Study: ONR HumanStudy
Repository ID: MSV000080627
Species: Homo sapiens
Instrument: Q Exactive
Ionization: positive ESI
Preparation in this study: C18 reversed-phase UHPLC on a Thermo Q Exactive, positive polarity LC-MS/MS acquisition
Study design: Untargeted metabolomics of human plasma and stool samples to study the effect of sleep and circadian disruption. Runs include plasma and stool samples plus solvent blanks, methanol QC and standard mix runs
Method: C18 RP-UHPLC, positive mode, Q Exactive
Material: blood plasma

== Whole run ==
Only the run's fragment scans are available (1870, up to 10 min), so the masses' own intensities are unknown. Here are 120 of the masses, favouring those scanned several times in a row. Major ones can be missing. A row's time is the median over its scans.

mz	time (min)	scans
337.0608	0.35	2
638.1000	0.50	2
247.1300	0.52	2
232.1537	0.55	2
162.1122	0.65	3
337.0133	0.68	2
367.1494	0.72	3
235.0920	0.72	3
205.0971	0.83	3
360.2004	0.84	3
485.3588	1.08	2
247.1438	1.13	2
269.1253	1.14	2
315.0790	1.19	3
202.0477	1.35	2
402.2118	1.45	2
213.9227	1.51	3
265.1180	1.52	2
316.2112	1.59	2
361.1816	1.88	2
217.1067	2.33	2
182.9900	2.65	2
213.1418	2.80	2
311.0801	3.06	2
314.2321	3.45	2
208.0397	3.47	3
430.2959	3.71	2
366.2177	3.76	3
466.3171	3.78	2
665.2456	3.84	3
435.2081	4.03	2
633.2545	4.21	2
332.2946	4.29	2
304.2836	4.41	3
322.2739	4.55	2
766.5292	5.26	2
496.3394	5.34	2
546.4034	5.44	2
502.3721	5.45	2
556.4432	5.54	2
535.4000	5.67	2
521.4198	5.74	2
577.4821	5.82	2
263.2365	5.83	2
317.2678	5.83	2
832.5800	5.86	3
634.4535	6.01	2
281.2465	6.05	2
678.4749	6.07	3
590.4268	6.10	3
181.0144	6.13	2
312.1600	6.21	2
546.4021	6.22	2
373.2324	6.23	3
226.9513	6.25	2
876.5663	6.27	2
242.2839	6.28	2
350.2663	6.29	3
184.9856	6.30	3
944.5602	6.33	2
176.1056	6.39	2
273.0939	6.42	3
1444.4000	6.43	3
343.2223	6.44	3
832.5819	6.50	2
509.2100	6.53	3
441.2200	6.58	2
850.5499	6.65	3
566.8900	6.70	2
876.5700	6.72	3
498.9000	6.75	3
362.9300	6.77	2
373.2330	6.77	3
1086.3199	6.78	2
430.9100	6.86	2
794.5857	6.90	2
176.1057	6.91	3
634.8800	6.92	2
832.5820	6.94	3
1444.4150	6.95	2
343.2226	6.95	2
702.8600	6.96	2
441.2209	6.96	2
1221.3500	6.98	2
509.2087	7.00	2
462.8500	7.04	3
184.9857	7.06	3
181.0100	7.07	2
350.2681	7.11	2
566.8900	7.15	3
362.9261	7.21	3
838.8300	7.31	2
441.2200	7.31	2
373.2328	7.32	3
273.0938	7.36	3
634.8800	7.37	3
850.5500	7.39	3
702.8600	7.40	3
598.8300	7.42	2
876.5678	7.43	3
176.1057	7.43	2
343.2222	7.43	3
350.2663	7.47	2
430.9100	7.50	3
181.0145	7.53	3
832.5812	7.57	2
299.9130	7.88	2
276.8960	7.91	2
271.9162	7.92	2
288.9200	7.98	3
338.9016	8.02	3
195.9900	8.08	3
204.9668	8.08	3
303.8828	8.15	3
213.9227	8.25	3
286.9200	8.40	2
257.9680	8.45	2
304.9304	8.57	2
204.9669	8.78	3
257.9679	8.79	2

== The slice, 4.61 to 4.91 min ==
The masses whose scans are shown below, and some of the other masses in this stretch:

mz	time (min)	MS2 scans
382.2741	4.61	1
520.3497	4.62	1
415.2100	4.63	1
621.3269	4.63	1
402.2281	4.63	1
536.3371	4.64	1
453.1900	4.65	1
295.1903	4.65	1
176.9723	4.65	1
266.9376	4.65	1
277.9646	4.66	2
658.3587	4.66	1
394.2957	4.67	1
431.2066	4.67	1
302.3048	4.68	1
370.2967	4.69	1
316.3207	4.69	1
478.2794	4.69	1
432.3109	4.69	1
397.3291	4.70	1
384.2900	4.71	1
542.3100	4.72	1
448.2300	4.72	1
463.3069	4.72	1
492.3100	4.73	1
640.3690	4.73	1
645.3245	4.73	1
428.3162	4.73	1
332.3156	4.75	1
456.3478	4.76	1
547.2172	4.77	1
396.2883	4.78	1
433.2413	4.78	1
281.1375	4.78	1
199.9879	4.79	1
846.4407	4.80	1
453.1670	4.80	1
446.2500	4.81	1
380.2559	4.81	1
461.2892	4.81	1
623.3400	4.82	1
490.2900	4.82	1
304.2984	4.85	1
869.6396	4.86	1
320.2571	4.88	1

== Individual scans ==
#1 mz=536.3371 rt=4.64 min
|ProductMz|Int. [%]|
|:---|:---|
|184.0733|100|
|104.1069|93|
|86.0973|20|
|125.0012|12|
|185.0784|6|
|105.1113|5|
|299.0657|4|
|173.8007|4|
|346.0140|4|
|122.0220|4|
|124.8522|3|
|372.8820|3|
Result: A weak lead: LPC 18:2;O, C26H50NO8P, [M+H]+.
Peak assignments: 86.0973: C5H12N+; 104.1069: C5H14NO+; 184.0733: C5H15NO4P+

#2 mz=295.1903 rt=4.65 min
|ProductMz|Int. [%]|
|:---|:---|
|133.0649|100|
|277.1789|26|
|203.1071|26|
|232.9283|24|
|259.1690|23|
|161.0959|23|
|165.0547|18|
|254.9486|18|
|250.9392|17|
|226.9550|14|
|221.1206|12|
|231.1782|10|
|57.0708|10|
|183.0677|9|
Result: C17H27O4+; most likely C17H26O4 as [M+H]+. No structure assigned.
Peak assignments: 57.0708: C4H9+; 133.0649: C9H9O+; 161.0959: C11H13O+; 165.0547: C9H9O3+; 259.1690: C17H23O2+; 277.1789: C17H25O3+

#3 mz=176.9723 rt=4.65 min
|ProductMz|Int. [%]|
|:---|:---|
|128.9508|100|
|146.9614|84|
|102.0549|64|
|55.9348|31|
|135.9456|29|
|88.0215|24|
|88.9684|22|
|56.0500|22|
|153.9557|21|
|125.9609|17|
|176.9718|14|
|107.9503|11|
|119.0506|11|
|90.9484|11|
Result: Likely inorganic or metal-containing ion.

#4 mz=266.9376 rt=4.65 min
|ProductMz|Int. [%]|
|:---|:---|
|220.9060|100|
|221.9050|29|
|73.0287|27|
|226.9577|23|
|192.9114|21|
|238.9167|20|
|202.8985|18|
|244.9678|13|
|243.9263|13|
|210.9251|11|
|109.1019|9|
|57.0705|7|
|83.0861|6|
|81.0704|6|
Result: Likely inorganic or metal-containing ion.

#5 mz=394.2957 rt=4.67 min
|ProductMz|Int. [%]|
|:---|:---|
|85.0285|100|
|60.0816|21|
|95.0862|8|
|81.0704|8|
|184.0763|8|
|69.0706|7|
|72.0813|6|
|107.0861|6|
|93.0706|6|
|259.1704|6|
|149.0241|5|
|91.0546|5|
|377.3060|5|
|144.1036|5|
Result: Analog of CAR 18:2; mass difference -30.0470, -C2H6. Formula C23H39NO4, [M+H]+. Treat the relationship as a lead only.
Peak assignments: 60.0816: C3H10N+; 69.0706: C5H9+; 81.0704: C6H9+; 85.0285: C4H5O2+; 91.0546: C7H7+; 93.0706: C7H9+; 95.0862: C7H11+

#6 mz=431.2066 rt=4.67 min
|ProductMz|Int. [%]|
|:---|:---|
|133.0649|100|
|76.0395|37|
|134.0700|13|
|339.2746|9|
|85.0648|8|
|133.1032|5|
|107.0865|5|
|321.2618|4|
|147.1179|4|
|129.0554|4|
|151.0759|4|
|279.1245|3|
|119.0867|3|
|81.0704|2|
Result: Composition C24H31O7+; not identified further. This scan alone may not settle the call.
Peak assignments: 85.0648: C5H9O+; 107.0865: C8H11+; 133.0649: C9H9O+

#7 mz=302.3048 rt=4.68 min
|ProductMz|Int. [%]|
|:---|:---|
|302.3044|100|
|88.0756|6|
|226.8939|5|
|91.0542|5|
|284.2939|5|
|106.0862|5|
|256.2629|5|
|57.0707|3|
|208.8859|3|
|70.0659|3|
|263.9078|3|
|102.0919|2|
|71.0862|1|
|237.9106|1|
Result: C18H40NO2+; most likely C18H39NO2 as [M+H]+. No structure assigned.
Chance of each structure: 2,2'-(Tetradecylimino)diethanol, CCCCCCCCCCCCCCN(CCO)CCO as [M+H]+ 22%; stearic acid, CCCCCCCCCCCCCCCCCC(=O)O as [M+NH4]+ 21%; Methyl heptadecanoate, CCCCCCCCCCCCCCCCC(=O)OC as [M+NH4]+ 3%; none of these 54%
Peak assignments: 57.0707: C4H9+; 70.0659: C4H8N+; 71.0862: C5H11+; 88.0756: C4H10NO+; 102.0919: C5H12NO+; 106.0862: C4H12NO2+; 256.2629: C16H34NO+; 284.2939: C18H38NO+; 302.3044: C18H40NO2+ precursor

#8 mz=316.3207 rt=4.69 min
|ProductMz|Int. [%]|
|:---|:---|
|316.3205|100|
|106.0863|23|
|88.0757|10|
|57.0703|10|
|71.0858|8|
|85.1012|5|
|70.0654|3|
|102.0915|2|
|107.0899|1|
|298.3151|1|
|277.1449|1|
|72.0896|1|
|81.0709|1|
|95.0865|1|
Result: Composition C19H42NO2+; not identified further.
Peak assignments: 57.0703: C4H9+; 71.0858: C5H11+; 85.1012: C6H13+; 316.3205: C19H42NO2+ precursor

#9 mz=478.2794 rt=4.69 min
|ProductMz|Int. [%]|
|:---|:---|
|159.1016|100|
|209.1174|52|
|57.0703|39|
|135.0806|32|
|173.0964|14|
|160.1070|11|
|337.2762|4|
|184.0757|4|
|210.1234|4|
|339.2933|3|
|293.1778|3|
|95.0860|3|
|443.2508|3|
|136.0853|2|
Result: Tentative composition C26H40NO7+.
Peak assignments: 57.0703: C4H9+; 135.0806: C9H11O+; 159.1016: C8H15O3+; 173.0964: C12H13O+; 209.1174: C12H17O3+

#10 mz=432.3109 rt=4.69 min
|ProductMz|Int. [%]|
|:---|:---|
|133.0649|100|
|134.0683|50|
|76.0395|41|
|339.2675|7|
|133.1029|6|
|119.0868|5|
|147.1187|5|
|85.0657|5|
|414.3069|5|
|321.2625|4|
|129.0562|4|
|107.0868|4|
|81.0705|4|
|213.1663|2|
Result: [M+H-H2O]+ of C26H43NO5; probably Glycoursodeoxycholic acid, CC(CCC(=O)NCC(=O)O)C1CCC2C3C(O)CC4CC(O)CCC4(C)C3CCC12C or a near isomer. Class: Steroids and steroid derivatives. This scan alone may not settle the call.
Chance of each structure: Glycoursodeoxycholic acid, CC(CCC(=O)NCC(=O)O)C1CCC2C3C(O)CC4CC(O)CCC4(C)C3CCC12C as [M+H-H2O]+ 34%; CC(CCC(=O)NCC(=O)O)C1CCC2C3CC=C4CC(O)CCC4(C)C3CCC12C as [M+H]+ 8%; glycodeoxycholic acid, CC(CCC(=O)NCC(=O)O)C1CCC2C3CCC4CC(O)CCC4(C)C3CC(O)C12C as [M+H-H2O]+ 7%; Glycohyodeoxycholic acid, CC(CCC(=O)NCC(=O)O)C1CCC2C3CC(O)C4CC(O)CCC4(C)C3CCC12C as [M+H-H2O]+ 4%; none of these 47%
Peak assignments: 76.0395: C2H6NO2+; 85.0657: C5H9O+; 133.0649: C9H9O+; 339.2675: C24H35O+

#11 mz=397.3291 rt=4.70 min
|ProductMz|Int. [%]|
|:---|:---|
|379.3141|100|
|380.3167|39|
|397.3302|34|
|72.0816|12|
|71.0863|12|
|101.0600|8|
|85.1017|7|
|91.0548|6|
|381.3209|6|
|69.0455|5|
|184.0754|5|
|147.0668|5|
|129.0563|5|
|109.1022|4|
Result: Fragments with one fitting formula: 101.0600 C5H9O2+, 91.0548 C7H7+, 85.1017 C6H13+, 72.0816 C4H10N+, 71.0863 C5H11+, 69.0455 C3H5N2+. Formula: undetermined. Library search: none.

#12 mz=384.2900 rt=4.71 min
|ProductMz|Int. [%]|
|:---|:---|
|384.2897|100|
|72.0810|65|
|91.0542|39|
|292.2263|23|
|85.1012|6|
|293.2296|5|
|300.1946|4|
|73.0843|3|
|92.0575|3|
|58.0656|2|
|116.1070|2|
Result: Composition C25H38NO2+; not identified further.
Peak assignments: 72.0810: C4H10N+; 85.1012: C6H13+; 91.0542: C7H7+; 292.2263: C18H30NO2+; 300.1946: C19H26NO2+; 384.2897: C25H38NO2+ precursor

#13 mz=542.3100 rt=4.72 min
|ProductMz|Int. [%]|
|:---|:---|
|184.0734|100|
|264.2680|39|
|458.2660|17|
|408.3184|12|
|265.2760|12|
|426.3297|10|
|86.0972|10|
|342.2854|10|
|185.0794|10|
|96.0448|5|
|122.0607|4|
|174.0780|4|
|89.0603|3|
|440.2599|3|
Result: Tentative composition C24H49NO10P+. This scan alone may not settle the call.
Peak assignments: 86.0972: C5H12N+; 96.0448: C5H6NO+; 122.0607: C7H8NO+; 184.0734: C5H15NO4P+; 264.2680: C18H34N+; 458.2660: C23H41NO6P+

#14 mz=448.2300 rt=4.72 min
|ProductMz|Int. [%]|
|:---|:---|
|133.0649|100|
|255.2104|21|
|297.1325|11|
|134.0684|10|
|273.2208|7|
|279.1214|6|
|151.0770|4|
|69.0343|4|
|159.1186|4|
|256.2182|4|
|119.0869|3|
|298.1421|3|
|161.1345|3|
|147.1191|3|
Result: C24H34NO7+; most likely C24H30O7 as [M+NH4]+. No structure assigned. This scan alone may not settle the call.
Peak assignments: 133.0649: C9H9O+; 255.2104: C19H27+; 273.2208: C19H29O+; 279.1214: C15H19O5+; 297.1325: C15H21O6+

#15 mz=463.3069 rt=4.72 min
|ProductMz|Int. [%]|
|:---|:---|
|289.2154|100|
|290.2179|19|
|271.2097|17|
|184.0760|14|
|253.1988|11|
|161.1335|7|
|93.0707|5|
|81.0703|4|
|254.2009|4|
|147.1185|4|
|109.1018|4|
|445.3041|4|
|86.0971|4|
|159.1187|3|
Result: C27H43O6+; most likely C27H42O6 as [M+H]+. No structure assigned.
Chance of each structure for C27H42O6 [M+H]+: CC1C2C(CC3C4CCC5CC(O)C(O)CC5(C)C4CCC32C)OC12CCC(C(=O)O)CO2 (in silico) 5%; CC1C2C(CC3C4CC(O)C5CC(O)CCC5(C)C4CCC32C)OC12CCC(C(=O)O)CO2 (in silico) 5%; none of these 90%
Peak assignments: 81.0703: C6H9+; 93.0707: C7H9+; 161.1335: C12H17+; 289.2154: C19H29O2+

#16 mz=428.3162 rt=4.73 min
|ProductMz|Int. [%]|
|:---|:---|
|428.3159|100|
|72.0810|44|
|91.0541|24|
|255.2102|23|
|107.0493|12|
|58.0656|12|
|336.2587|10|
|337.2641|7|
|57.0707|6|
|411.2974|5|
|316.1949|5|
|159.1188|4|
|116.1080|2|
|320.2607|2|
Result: Composition C27H42NO3+; not identified further. Class: Benzene and substituted derivatives.
Peak assignments: 57.0707: C4H9+; 58.0656: C3H8N+; 72.0810: C4H10N+; 91.0541: C7H7+; 107.0493: C7H7O+; 116.1080: C6H14NO+; 255.2102: C19H27+; 428.3159: C27H42NO3+ precursor

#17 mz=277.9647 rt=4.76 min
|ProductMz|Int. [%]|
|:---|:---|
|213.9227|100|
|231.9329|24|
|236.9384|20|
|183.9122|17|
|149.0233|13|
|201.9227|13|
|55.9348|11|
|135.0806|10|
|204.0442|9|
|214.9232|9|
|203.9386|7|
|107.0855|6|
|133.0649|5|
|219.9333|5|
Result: Likely inorganic or metal-containing ion.

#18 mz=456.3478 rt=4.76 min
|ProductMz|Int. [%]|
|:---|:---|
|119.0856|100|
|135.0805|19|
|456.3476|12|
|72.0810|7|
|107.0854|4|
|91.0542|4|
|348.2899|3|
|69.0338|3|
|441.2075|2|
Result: Candidate ion formulas, none certain: C29H46NO3+ 0.69; C26H50NO3S+ 0.10. Top candidate: [M+H]+ of C29H45NO3. If C29H46NO3+: peaks explained: 135.0805 C9H11O+, 119.0856 C9H11+, 107.0854 C8H11+, 72.0810 C4H10N+. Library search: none.

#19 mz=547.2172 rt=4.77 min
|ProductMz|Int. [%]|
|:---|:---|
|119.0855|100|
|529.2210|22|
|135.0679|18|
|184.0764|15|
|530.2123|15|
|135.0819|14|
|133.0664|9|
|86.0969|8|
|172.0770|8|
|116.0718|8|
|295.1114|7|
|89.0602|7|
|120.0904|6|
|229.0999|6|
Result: Fragments with one fitting formula: 119.0855 C9H11+, 89.0602 C4H9O2+, 86.0969 C5H12N+. Formula: undetermined. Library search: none.

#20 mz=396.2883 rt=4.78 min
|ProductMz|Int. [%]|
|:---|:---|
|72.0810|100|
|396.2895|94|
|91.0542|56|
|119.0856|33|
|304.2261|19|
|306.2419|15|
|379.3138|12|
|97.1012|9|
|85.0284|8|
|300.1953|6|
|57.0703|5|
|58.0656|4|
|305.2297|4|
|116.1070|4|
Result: Composition C26H38NO2+; not identified further.
Peak assignments: 57.0703: C4H9+; 58.0656: C3H8N+; 72.0810: C4H10N+; 85.0284: C4H5O2+; 91.0542: C7H7+; 97.1012: C7H13+; 119.0856: C9H11+; 300.1953: C19H26NO2+; 304.2261: C19H30NO2+; 306.2419: C19H32NO2+; 396.2895: C26H38NO2+ precursor

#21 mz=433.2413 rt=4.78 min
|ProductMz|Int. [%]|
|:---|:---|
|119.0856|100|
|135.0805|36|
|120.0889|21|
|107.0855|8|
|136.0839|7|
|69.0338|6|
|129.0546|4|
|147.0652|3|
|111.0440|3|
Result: Fragments with one fitting formula: 119.0856 C9H11+, 107.0855 C8H11+. Formula: undetermined. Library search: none.

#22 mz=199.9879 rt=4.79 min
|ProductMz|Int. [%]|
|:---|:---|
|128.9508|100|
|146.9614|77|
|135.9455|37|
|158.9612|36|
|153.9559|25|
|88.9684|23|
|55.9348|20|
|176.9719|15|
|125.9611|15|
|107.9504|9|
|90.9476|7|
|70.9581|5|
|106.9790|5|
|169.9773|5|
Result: Likely inorganic or metal-containing ion.

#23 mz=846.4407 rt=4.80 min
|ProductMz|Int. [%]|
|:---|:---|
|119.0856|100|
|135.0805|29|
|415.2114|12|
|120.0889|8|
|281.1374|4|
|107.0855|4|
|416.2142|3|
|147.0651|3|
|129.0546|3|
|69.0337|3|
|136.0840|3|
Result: Tentative composition C48H64NO12+. Another ion of the same compound would help confirm this.
Peak assignments: 107.0855: C8H11+; 119.0856: C9H11+; 135.0805: C9H11O+; 281.1374: C15H21O5+; 415.2114: C24H31O6+

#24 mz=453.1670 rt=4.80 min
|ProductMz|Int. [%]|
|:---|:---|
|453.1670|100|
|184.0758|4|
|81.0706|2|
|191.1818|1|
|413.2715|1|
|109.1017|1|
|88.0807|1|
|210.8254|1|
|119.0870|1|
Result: Fragments with one fitting formula: 109.1017 C8H13+, 81.0706 C6H9+. Formula: undetermined. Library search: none.

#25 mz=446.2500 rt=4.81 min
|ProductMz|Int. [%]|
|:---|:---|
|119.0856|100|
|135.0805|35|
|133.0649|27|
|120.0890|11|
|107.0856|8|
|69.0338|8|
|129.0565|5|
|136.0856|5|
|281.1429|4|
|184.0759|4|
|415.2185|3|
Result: C25H36NO6+; most likely C25H32O6 as [M+NH4]+. No structure assigned.
Chance of each structure for C25H32O6 [M+NH4]+: Cc1ccc(C2OC(C(O)CO)C3OC(c4ccc(C)c(C)c4)OC(C)C3O2)cc1C 13%; Cc1ccc(C2OC3COC(c4ccc(C(C)C)cc4)OC3C(C(O)CO)O2)cc1C 9%; Cc1ccc(C2OCC3OC(c4ccc(C(C)C)cc4)OC(C(O)CO)C3O2)cc1C 5%; none of these 73%
Peak assignments: 69.0338: C4H5O+; 107.0856: C8H11+; 119.0856: C9H11+; 133.0649: C9H9O+; 135.0805: C9H11O+

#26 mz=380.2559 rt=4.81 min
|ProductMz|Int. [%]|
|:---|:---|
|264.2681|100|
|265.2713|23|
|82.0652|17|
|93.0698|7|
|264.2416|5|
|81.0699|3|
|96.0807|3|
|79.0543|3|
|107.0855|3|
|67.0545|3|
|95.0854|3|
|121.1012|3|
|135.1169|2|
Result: Probably SPBP 18:1;O2, C18H38NO5P, as [M+H]+.

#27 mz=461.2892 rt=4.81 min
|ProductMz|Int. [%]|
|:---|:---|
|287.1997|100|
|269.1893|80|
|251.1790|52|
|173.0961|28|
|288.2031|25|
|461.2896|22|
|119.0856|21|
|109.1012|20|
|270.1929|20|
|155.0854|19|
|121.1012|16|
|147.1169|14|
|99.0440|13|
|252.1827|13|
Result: C27H41O6+; most likely C27H40O6 as [M+H]+. No structure assigned. Class: Steroids and steroid derivatives.
Peak assignments: 99.0440: C5H7O2+; 109.1012: C8H13+; 119.0856: C9H11+; 121.1012: C9H13+; 147.1169: C11H15+; 155.0854: C12H11+; 173.0961: C12H13O+; 251.1790: C19H23+; 269.1893: C19H25O+; 287.1997: C19H27O2+; 461.2896: C27H41O6+ precursor

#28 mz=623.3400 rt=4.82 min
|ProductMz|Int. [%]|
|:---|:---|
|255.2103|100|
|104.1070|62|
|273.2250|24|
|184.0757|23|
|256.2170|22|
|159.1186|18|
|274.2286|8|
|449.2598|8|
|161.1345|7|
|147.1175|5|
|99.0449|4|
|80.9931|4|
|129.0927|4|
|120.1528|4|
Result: Composition C33H51O11+; not identified further. This scan alone may not settle the call. Much of the strong signal is not assigned to this ion.

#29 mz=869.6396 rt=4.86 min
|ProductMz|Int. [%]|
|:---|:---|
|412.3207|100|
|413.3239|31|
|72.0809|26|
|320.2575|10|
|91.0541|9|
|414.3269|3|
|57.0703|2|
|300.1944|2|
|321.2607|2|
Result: Fragments with one fitting formula: 91.0541 C7H7+, 72.0809 C4H10N+. Formula: undetermined. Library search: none.

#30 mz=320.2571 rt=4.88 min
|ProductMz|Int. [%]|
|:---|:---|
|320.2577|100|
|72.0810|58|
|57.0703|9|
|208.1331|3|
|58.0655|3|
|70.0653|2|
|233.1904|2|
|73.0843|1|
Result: C20H34NO2+; most likely C20H33NO2 as [M+H]+. No structure assigned.
Peak assignments: 57.0703: C4H9+; 58.0655: C3H8N+; 72.0810: C4H10N+; 208.1331: C12H18NO2+; 320.2577: C20H34NO2+ precursor

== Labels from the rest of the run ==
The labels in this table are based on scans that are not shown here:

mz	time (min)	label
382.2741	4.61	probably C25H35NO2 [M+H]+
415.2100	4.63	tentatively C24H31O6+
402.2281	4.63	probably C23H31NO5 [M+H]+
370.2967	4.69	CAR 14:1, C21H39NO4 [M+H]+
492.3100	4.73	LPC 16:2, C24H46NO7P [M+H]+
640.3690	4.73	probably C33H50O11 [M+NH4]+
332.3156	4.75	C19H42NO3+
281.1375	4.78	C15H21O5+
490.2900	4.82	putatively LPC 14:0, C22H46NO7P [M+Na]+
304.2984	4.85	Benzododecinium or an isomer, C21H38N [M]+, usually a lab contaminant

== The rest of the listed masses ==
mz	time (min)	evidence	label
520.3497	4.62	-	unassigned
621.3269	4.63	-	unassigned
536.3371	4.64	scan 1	tentatively LPC 18:2;O, C26H50NO8P [M+H]+
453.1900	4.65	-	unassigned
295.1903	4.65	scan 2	probably C17H26O4 [M+H]+
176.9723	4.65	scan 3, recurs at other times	probably an inorganic or metal-containing ion (perhaps background, or a peak's tail)
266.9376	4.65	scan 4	probably an inorganic or metal-containing ion
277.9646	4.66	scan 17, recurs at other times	probably an inorganic or metal-containing ion (perhaps background, or a peak's tail)
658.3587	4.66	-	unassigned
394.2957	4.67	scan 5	probably C23H39NO4 [M+H]+
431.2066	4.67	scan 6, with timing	probably [M+H]+ of the molecule that gives 448.2300 (C24H30O7)
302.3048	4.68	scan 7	probably C18H39NO2 [M+H]+
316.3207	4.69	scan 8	C19H42NO2+
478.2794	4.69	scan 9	tentatively C26H40NO7+
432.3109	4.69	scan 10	likely Glycoursodeoxycholic acid or an isomer, C26H43NO5 [M+H-H2O]+
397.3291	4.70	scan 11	unassigned
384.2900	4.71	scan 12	C25H38NO2+
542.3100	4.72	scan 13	tentatively C24H49NO10P+
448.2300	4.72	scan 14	probably C24H30O7 [M+NH4]+
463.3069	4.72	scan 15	probably C27H42O6 [M+H]+
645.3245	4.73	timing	probably [M+Na]+ of the molecule that gives 640.3690 (C33H50O11)
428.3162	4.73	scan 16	C27H42NO3+
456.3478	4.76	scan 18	unassigned
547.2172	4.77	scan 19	unassigned
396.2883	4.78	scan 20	C26H38NO2+
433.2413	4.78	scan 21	unassigned
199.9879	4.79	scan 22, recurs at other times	probably an inorganic or metal-containing ion (perhaps background, or a peak's tail)
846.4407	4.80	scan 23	tentatively C48H64NO12+
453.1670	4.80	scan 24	unassigned
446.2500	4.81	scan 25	probably C25H32O6 [M+NH4]+
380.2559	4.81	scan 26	likely SPBP 18:1;O2, C18H38NO5P [M+H]+
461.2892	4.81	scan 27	probably C27H40O6 [M+H]+
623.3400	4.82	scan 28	probably C33H51O11+ (the spectrum may be mixed)
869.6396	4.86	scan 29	unassigned
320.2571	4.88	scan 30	probably C20H33NO2 [M+H]+

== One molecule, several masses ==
- At 4.72 min, 2 masses probably come from one molecule, C24H30O7: 448.2300 [M+NH4]+ and 431.2066 [M+H]+.
- At 4.73 min, 2 masses probably come from one molecule, C33H50O11: 640.3690 [M+NH4]+ and 645.3245 [M+Na]+.